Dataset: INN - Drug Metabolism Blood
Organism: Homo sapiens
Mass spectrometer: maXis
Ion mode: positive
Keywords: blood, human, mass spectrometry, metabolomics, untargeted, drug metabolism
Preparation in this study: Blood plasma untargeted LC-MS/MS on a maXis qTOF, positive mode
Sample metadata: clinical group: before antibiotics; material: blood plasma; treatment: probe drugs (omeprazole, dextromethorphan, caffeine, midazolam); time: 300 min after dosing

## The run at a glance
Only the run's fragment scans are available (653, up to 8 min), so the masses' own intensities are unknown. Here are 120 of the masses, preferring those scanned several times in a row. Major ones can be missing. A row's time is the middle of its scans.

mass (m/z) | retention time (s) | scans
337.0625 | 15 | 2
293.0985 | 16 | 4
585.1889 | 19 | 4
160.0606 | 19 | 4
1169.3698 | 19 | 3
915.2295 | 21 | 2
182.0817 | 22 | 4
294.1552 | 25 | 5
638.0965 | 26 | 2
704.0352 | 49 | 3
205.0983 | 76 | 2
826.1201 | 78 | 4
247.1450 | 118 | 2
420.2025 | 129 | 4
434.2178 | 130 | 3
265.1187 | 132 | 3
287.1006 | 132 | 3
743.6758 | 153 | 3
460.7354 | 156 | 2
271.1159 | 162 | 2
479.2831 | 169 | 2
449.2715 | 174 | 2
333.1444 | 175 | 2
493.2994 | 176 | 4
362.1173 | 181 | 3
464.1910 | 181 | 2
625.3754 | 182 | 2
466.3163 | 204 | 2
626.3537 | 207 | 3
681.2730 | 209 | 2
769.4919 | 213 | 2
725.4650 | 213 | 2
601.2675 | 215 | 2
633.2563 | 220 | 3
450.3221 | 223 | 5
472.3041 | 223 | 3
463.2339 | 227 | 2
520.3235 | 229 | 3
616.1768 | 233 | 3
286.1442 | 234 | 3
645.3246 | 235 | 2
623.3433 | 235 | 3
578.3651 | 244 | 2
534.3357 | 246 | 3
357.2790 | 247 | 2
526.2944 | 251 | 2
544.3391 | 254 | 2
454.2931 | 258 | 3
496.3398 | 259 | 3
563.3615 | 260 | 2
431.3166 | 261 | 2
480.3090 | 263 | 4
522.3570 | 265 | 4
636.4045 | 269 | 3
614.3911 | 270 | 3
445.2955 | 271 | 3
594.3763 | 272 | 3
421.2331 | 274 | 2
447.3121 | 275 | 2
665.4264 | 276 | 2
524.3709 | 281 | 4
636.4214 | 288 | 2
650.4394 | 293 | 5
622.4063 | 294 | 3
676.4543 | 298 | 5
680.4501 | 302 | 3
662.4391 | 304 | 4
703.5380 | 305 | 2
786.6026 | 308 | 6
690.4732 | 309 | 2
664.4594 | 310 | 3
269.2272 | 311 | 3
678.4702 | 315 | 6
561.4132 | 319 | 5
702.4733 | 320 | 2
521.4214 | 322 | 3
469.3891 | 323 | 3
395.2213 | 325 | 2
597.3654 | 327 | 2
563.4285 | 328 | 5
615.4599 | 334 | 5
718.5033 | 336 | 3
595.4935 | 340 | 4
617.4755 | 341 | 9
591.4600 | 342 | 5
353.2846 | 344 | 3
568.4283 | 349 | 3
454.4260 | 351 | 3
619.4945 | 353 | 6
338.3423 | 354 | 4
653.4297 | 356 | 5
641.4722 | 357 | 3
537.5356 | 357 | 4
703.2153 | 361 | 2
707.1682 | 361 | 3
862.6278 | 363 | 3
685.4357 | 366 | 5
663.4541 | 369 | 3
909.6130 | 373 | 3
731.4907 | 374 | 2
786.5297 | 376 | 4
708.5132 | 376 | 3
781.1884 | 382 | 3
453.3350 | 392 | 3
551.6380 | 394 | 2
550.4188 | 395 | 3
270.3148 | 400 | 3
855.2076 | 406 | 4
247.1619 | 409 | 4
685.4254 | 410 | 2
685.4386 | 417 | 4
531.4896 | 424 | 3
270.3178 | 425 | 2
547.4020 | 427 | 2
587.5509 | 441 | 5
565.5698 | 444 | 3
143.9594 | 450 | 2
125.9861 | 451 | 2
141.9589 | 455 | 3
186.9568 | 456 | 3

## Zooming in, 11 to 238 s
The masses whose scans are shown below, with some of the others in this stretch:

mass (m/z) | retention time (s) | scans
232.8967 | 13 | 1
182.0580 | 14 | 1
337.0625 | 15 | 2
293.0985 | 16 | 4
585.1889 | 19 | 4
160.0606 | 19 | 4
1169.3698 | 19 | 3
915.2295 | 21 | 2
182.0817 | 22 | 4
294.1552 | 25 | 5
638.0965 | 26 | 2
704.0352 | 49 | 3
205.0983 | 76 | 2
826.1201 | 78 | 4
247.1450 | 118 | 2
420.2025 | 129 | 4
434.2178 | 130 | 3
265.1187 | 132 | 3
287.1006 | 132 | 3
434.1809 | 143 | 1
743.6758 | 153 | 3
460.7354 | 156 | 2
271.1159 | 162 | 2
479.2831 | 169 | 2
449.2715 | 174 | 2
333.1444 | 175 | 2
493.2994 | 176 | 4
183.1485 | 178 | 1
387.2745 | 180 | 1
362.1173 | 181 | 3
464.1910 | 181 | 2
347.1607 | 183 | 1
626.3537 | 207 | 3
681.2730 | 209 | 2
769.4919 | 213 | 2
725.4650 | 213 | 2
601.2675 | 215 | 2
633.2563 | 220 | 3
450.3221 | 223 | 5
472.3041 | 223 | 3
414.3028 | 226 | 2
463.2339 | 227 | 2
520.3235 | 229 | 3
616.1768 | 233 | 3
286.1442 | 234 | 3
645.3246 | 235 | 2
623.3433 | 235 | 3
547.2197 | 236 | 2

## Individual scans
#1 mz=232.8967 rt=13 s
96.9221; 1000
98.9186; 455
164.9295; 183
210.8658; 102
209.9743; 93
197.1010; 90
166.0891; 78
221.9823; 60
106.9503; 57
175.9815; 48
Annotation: Likely inorganic or metal-containing ion.

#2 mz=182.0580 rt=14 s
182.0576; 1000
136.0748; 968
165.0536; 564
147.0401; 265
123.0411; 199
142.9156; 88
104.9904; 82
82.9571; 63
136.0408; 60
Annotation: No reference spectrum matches. Ranked ion formulas (unconfirmed): C5H13NO4P+ 0.17.

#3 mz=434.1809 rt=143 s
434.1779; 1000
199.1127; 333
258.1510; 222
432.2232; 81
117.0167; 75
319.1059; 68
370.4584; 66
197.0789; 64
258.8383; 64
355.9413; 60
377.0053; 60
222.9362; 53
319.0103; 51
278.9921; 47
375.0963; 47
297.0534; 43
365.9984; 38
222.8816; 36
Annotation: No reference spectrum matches. Ranked ion formulas (unconfirmed): C22H28NO8+ 0.35. Precursor loses C6H8O6 to 258.1510.

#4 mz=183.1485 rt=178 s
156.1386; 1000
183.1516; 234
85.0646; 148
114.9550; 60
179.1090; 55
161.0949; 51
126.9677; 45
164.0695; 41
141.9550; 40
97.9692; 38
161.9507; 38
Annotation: Likely formula C10H18N2O ([M+H]+, ion C10H19N2O+).
Peaks: 85.0646 C5H9O+ (C5H10N2 lost) | 156.1386 C9H18NO+ (HCN lost)

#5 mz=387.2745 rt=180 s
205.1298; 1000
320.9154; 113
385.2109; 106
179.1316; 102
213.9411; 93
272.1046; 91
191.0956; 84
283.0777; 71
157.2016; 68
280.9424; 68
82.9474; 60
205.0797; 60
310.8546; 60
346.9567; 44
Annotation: Appears at about the same time as scan 4, and the two masses fit one molecule, C10H18N2O, as [M+H]+ there and [2M+Na]+ here. So this ion is probably C20H36N4NaO2+.
Peaks: 205.1298 C10H18N2NaO+ (C10H18N2O lost)

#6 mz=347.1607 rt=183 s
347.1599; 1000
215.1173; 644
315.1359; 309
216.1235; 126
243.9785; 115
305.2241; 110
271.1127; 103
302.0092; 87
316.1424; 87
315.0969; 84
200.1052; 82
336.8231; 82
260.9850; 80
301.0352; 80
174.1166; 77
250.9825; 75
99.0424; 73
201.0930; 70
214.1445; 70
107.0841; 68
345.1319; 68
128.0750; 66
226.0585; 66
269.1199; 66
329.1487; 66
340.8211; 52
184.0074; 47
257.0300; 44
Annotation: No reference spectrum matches. Ranked ion formulas (unconfirmed): C18H23N2O5+ 0.40. Precursor loses H2O to 329.1487, CH4O to 315.1359, C5H8O4 to 215.1173.

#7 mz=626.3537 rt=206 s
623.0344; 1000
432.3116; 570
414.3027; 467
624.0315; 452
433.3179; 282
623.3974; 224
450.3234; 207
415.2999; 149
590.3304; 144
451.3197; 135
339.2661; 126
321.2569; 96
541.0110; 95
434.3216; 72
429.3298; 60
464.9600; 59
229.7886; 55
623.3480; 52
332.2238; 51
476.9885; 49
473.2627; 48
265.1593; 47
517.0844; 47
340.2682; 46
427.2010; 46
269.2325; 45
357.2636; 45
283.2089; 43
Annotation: Likely formula C32H51NO11 ([M+H]+, ion C32H52NO11+).
Candidates for C32H51NO11 [M+H]+, with the chance of each: Glycochenodeoxycholic acid 3-glucuronide, CC(CCC(=O)NCC(=O)O)C1CCC2C3C(O)CC4CC(OC5OC(C(=O)O)C(O)C(O)C5O)CCC4(C)C3CCC12C (0.24) | CC(CCC(=O)NCC(=O)O)C1CCC2C3CCC4CC(OC5OC(C(=O)O)C(O)C(O)C5O)CCC4(C)C3CC(O)C12C (in silico) (0.05) | something else (0.71)
Peaks: 265.1593 C19H21O+ | 283.2089 C20H27O+ | 321.2569 C24H33+ | 332.2238 C20H30NO3+ | 339.2661 C24H35O+ | 357.2636 C20H37O5+ | 414.3027 C26H40NO3+ | 415.2999 C30H39O+ | 427.2010 C21H31O9+ (C11H21NO2 lost) | 432.3116 C26H42NO4+ (C6H10O7 lost) | 450.3234 C26H44NO5+ (C6H8O6 lost) | 451.3197 C30H43O3+ | 590.3304 C32H48NO9+ (2 H2O lost)

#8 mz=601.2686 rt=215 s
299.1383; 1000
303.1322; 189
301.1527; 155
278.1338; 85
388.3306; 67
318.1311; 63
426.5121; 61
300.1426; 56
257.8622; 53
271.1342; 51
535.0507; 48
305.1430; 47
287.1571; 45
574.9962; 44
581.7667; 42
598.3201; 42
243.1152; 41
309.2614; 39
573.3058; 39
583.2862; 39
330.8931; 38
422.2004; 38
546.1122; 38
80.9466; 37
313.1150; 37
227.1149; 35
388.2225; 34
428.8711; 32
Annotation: Tentative composition C33H37N4O7+. This scan alone may not settle the call.
Peaks: 271.1342 C17H19O3+ | 278.1338 C10H20N3O6+

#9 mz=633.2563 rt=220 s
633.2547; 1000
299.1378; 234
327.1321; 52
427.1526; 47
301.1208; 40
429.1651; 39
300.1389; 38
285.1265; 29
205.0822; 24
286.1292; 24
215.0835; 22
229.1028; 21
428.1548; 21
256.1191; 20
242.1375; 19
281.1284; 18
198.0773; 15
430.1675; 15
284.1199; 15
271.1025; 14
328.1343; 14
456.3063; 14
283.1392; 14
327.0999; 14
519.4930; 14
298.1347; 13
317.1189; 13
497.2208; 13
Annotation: Tentative composition C33H37N4O9+.
Peaks: 198.0773 C9H12NO4+ | 205.0822 C7H13N2O5+ | 256.1191 C12H18NO5+ | 281.1284 C17H17N2O2+ | 284.1199 C19H14N3+ | 286.1292 C13H20NO6+ | 298.1347 C20H16N3+ | 317.1189 C21H17O3+ | 633.2547 C33H37N4O9+ precursor

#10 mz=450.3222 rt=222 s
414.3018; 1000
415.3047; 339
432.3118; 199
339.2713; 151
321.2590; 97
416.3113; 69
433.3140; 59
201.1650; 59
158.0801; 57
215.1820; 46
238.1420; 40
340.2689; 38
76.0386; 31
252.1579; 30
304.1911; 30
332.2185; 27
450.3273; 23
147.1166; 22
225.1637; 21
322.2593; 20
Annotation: [M+H]+, C26H43NO5, CC(CCC(=O)NCC(=O)O)C1CCC2C3C(O)CC4CC(O)CCC4(C)C3CCC12C, Glycoursodeoxycholic acid [level 2] The spectrum does not separate it from Glycohyodeoxycholic acid (CC(CCC(=O)NCC(=O)O)C1CCC2C3CC(O)C4CC(O)CCC4(C)C3CCC12C).
Peaks: 147.1166 C11H15+ | 158.0801 C7H12NO3+ | 201.1650 C15H21+ | 215.1820 C16H23+ | 225.1637 C17H21+ | 238.1420 C13H20NO3+ | 252.1579 C14H22NO3+ (C12H22O2 lost) | 304.1911 C18H26NO3+ (C8H18O2 lost) | 321.2590 C24H33+ | 322.2593 C16H36NO5+ (C10H8 lost) | 339.2713 C24H35O+ | 414.3018 C26H40NO3+ (2 H2O lost) | 432.3118 C26H42NO4+ (H2O lost)

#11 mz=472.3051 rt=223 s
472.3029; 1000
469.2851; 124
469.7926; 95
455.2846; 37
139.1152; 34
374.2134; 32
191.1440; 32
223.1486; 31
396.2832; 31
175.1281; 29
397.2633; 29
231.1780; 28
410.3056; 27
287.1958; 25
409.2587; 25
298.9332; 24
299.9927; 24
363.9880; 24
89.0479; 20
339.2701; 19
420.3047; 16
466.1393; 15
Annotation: Elutes with scan 10, and the two masses fit one molecule, C26H43NO5, as [M+H]+ there and [M+Na]+ here. So this ion is probably C26H43NNaO5+.

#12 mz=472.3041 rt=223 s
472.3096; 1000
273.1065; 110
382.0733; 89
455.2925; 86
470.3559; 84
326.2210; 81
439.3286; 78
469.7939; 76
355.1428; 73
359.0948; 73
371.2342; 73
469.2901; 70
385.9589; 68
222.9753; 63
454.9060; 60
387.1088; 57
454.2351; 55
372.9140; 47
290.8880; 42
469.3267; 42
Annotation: Elutes with scan 10, and the two masses fit one molecule, C26H43NO5, as [M+H]+ there and [M+Na]+ here. That would make the ion C26H43NNaO5+.

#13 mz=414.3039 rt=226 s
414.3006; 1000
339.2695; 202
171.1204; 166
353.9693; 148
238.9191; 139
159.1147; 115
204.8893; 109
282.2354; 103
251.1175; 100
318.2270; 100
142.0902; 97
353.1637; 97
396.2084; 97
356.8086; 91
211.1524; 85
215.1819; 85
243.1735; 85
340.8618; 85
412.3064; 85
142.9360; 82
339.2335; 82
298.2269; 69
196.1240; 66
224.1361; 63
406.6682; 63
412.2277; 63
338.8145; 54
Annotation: Tentative composition C26H40NO3+. This scan alone may not settle the call.

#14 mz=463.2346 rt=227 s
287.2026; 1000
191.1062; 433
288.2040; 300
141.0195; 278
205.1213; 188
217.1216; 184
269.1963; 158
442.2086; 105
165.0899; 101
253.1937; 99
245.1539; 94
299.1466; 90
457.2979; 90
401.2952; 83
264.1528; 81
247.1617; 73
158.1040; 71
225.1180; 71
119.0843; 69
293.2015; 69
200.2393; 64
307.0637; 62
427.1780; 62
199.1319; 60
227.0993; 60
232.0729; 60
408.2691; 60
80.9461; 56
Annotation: Tentative composition C25H35O8+. This scan alone may not settle the call.
Peaks: 119.0843 C9H11+ | 141.0195 C6H5O4+ | 165.0899 C10H13O2+ | 191.1062 C12H15O2+ | 199.1319 C11H19O3+ | 205.1213 C13H17O2+ | 217.1216 C14H17O2+ | 245.1539 C16H21O2+ | 253.1937 C19H25+ | 287.2026 C19H27O2+ (C6H8O6 lost)

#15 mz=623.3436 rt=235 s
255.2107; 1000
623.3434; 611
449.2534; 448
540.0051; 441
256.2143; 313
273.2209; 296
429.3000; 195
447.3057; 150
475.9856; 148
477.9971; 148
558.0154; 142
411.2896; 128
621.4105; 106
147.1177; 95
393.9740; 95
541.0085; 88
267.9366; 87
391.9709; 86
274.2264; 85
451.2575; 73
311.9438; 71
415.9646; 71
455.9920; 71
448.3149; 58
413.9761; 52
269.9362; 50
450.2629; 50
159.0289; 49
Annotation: Likely formula C33H50O11 ([M+H]+, ion C33H51O11+). Class: Steroids and steroid derivatives.
Candidates for C33H50O11 [M+H]+, with the chance of each: CC1C2C(CC3C4CCC5CC(OC6OC(C(=O)O)C(O)C(O)C6O)CCC5(C)C4CCC32C)OC12CCC(C(=O)O)CO2 (in silico) (0.12) | something else (0.88)
Peaks: 147.1177 C11H15+ | 159.0289 C6H7O5+ | 255.2107 C19H27+ | 273.2209 C19H29O+ | 411.2896 C27H39O3+ | 429.3000 C27H41O4+ (C6H10O7 lost) | 447.3057 C27H43O5+ (C6H8O6 lost) | 449.2534 C25H37O7+ (C8H14O4 lost) | 623.3434 C33H51O11+ precursor

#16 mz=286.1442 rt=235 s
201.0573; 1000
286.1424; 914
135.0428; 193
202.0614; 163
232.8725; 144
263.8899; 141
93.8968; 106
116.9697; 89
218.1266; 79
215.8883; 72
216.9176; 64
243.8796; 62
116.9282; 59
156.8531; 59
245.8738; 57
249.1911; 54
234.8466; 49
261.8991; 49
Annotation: Tentative composition C17H20NO3+.

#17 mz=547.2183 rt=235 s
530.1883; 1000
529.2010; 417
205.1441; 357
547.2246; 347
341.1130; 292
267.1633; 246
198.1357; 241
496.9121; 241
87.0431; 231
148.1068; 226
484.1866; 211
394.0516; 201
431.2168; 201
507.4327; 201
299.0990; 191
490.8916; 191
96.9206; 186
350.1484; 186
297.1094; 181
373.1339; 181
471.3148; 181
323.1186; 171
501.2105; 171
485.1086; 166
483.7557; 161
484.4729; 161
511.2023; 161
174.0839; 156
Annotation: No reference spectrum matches. Ranked ion formulas (unconfirmed): C27H32N4NaO7+ 0.14. Precursor loses NH3 to 530.1883, CH2O2 to 501.2105. Small ions: 148.1068 C5H14N3O2+, 87.0431 C4H7O2+.

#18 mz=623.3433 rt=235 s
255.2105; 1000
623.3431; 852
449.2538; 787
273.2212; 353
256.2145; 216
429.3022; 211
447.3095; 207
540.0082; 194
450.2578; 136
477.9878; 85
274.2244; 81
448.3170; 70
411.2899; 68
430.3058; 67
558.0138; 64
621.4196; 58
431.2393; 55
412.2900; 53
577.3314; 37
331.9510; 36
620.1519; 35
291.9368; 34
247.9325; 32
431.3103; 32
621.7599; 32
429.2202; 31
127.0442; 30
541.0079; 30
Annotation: Likely formula C33H50O11 ([M+H]+, ion C33H51O11+). Class: Steroids and steroid derivatives.
Candidates for C33H50O11 [M+H]+, with the chance of each: CC1C2C(CC3C4CCC5CC(OC6OC(C(=O)O)C(O)C(O)C6O)CCC5(C)C4CCC32C)OC12CCC(C(=O)O)CO2 (in silico) (0.12) | something else (0.88)
Peaks: 255.2105 C19H27+ | 273.2212 C19H29O+ | 411.2899 C27H39O3+ | 429.3022 C27H41O4+ (C6H10O7 lost) | 431.2393 C25H35O6+ (C8H16O5 lost) | 447.3095 C27H43O5+ (C6H8O6 lost) | 449.2538 C25H37O7+ (C8H14O4 lost) | 623.3431 C33H51O11+ precursor

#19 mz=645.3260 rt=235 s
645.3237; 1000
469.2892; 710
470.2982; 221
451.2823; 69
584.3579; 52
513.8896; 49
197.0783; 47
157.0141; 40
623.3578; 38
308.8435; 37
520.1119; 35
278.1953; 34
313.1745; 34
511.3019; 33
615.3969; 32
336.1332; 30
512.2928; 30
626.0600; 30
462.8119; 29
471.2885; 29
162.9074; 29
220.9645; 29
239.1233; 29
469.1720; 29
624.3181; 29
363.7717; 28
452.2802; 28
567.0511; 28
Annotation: Appears at about the same time as scan 15, and together they fit one molecule, C33H50O11, as [M+H]+ there and [M+Na]+ here. That would make the ion C33H50NaO11+.
Peaks: 157.0141 C6H5O5+ | 197.0783 C8H14NaO4+ | 239.1233 C11H20NaO4+ | 313.1745 C18H26NaO3+ | 469.2892 C27H42NaO5+ (C6H8O6 lost) | 645.3237 C33H50NaO11+ precursor

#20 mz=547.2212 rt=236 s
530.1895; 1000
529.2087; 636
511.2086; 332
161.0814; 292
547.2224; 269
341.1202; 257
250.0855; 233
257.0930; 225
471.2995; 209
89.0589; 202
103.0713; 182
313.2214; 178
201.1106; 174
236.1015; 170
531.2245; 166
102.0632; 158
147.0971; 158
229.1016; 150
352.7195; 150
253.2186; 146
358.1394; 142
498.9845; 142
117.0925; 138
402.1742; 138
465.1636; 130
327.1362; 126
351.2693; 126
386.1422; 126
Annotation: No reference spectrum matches. No formula scored well. Precursor loses H2O to 529.2087. Small ions: 89.0589 C4H9O2+. Often a marker: 89.0589 (polyethylene glycol unit); isomers are possible.

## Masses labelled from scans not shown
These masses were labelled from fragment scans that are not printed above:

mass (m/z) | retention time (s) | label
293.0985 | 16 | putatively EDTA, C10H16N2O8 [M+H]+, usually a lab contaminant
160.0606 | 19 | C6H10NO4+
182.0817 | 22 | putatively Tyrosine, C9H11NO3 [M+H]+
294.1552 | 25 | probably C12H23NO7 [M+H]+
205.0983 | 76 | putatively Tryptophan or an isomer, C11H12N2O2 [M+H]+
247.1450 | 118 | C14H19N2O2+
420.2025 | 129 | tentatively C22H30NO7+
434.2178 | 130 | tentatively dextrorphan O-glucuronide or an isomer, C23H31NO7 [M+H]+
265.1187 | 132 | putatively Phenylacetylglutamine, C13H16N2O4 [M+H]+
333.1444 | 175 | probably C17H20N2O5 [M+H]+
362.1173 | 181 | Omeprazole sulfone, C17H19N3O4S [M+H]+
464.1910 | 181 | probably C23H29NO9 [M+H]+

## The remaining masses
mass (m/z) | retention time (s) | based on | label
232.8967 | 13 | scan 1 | probably an inorganic or metal-containing ion
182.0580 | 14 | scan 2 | unknown
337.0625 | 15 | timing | probably [M+2Na-H]+ of the molecule that gives 293.0985 (putatively EDTA), usually a lab contaminant
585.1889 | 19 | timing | probably [2M+H]+ of the molecule that gives 293.0985 (putatively EDTA), usually a lab contaminant
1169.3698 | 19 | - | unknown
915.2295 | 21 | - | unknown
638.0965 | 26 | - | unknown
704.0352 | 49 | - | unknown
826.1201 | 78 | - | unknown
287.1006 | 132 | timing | probably [M+Na]+ of the molecule that gives 265.1187 (putatively Phenylacetylglutamine)
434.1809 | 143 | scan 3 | unknown
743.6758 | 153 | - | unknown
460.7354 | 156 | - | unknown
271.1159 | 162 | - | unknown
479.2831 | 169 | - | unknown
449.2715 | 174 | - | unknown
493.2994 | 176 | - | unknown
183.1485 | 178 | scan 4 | probably C10H18N2O [M+H]+
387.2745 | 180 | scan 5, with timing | probably [2M+Na]+ of the molecule that gives 183.1485 (C10H18N2O)
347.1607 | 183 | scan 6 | unknown
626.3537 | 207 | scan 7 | probably C32H51NO11 [M+H]+
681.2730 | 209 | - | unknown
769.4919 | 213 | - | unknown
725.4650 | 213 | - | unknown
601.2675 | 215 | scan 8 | tentatively C33H37N4O7+
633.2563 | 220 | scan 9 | tentatively C33H37N4O9+
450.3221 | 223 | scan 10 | putatively Glycoursodeoxycholic acid or an isomer, C26H43NO5 [M+H]+
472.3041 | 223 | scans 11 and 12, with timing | probably [M+Na]+ of the molecule that gives 450.3221 (putatively Glycoursodeoxycholic acid or an isomer)
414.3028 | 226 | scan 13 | tentatively C26H40NO3+
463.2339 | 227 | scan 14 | tentatively C25H35O8+
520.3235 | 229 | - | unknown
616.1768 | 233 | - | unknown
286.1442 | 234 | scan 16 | tentatively C17H20NO3+
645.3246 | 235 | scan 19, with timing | probably [M+Na]+ of the molecule that gives 623.3433 (C33H50O11)
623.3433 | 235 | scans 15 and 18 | probably C33H50O11 [M+H]+
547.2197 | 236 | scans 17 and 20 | unknown

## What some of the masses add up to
- At 16 s, 3 masses probably come from one molecule, putatively EDTA (C10H16N2O8), usually a lab contaminant: 293.0985 [M+H]+, 337.0625 [M+2Na-H]+ and 585.1889 [2M+H]+.
- At 132 s, 2 masses probably come from one molecule, putatively Phenylacetylglutamine (C13H16N2O4): 265.1187 [M+H]+ and 287.1006 [M+Na]+.
- At 178 s, 2 masses probably come from one molecule, C10H18N2O: 183.1485 [M+H]+ and 387.2745 [2M+Na]+.
- At 223 s, 2 masses probably come from one molecule, putatively Glycoursodeoxycholic acid or an isomer (C26H43NO5): 450.3221 [M+H]+ and 472.3041 [M+Na]+.
- At 235 s, 2 masses probably come from one molecule, C33H50O11: 623.3433 [M+H]+ and 645.3246 [M+Na]+.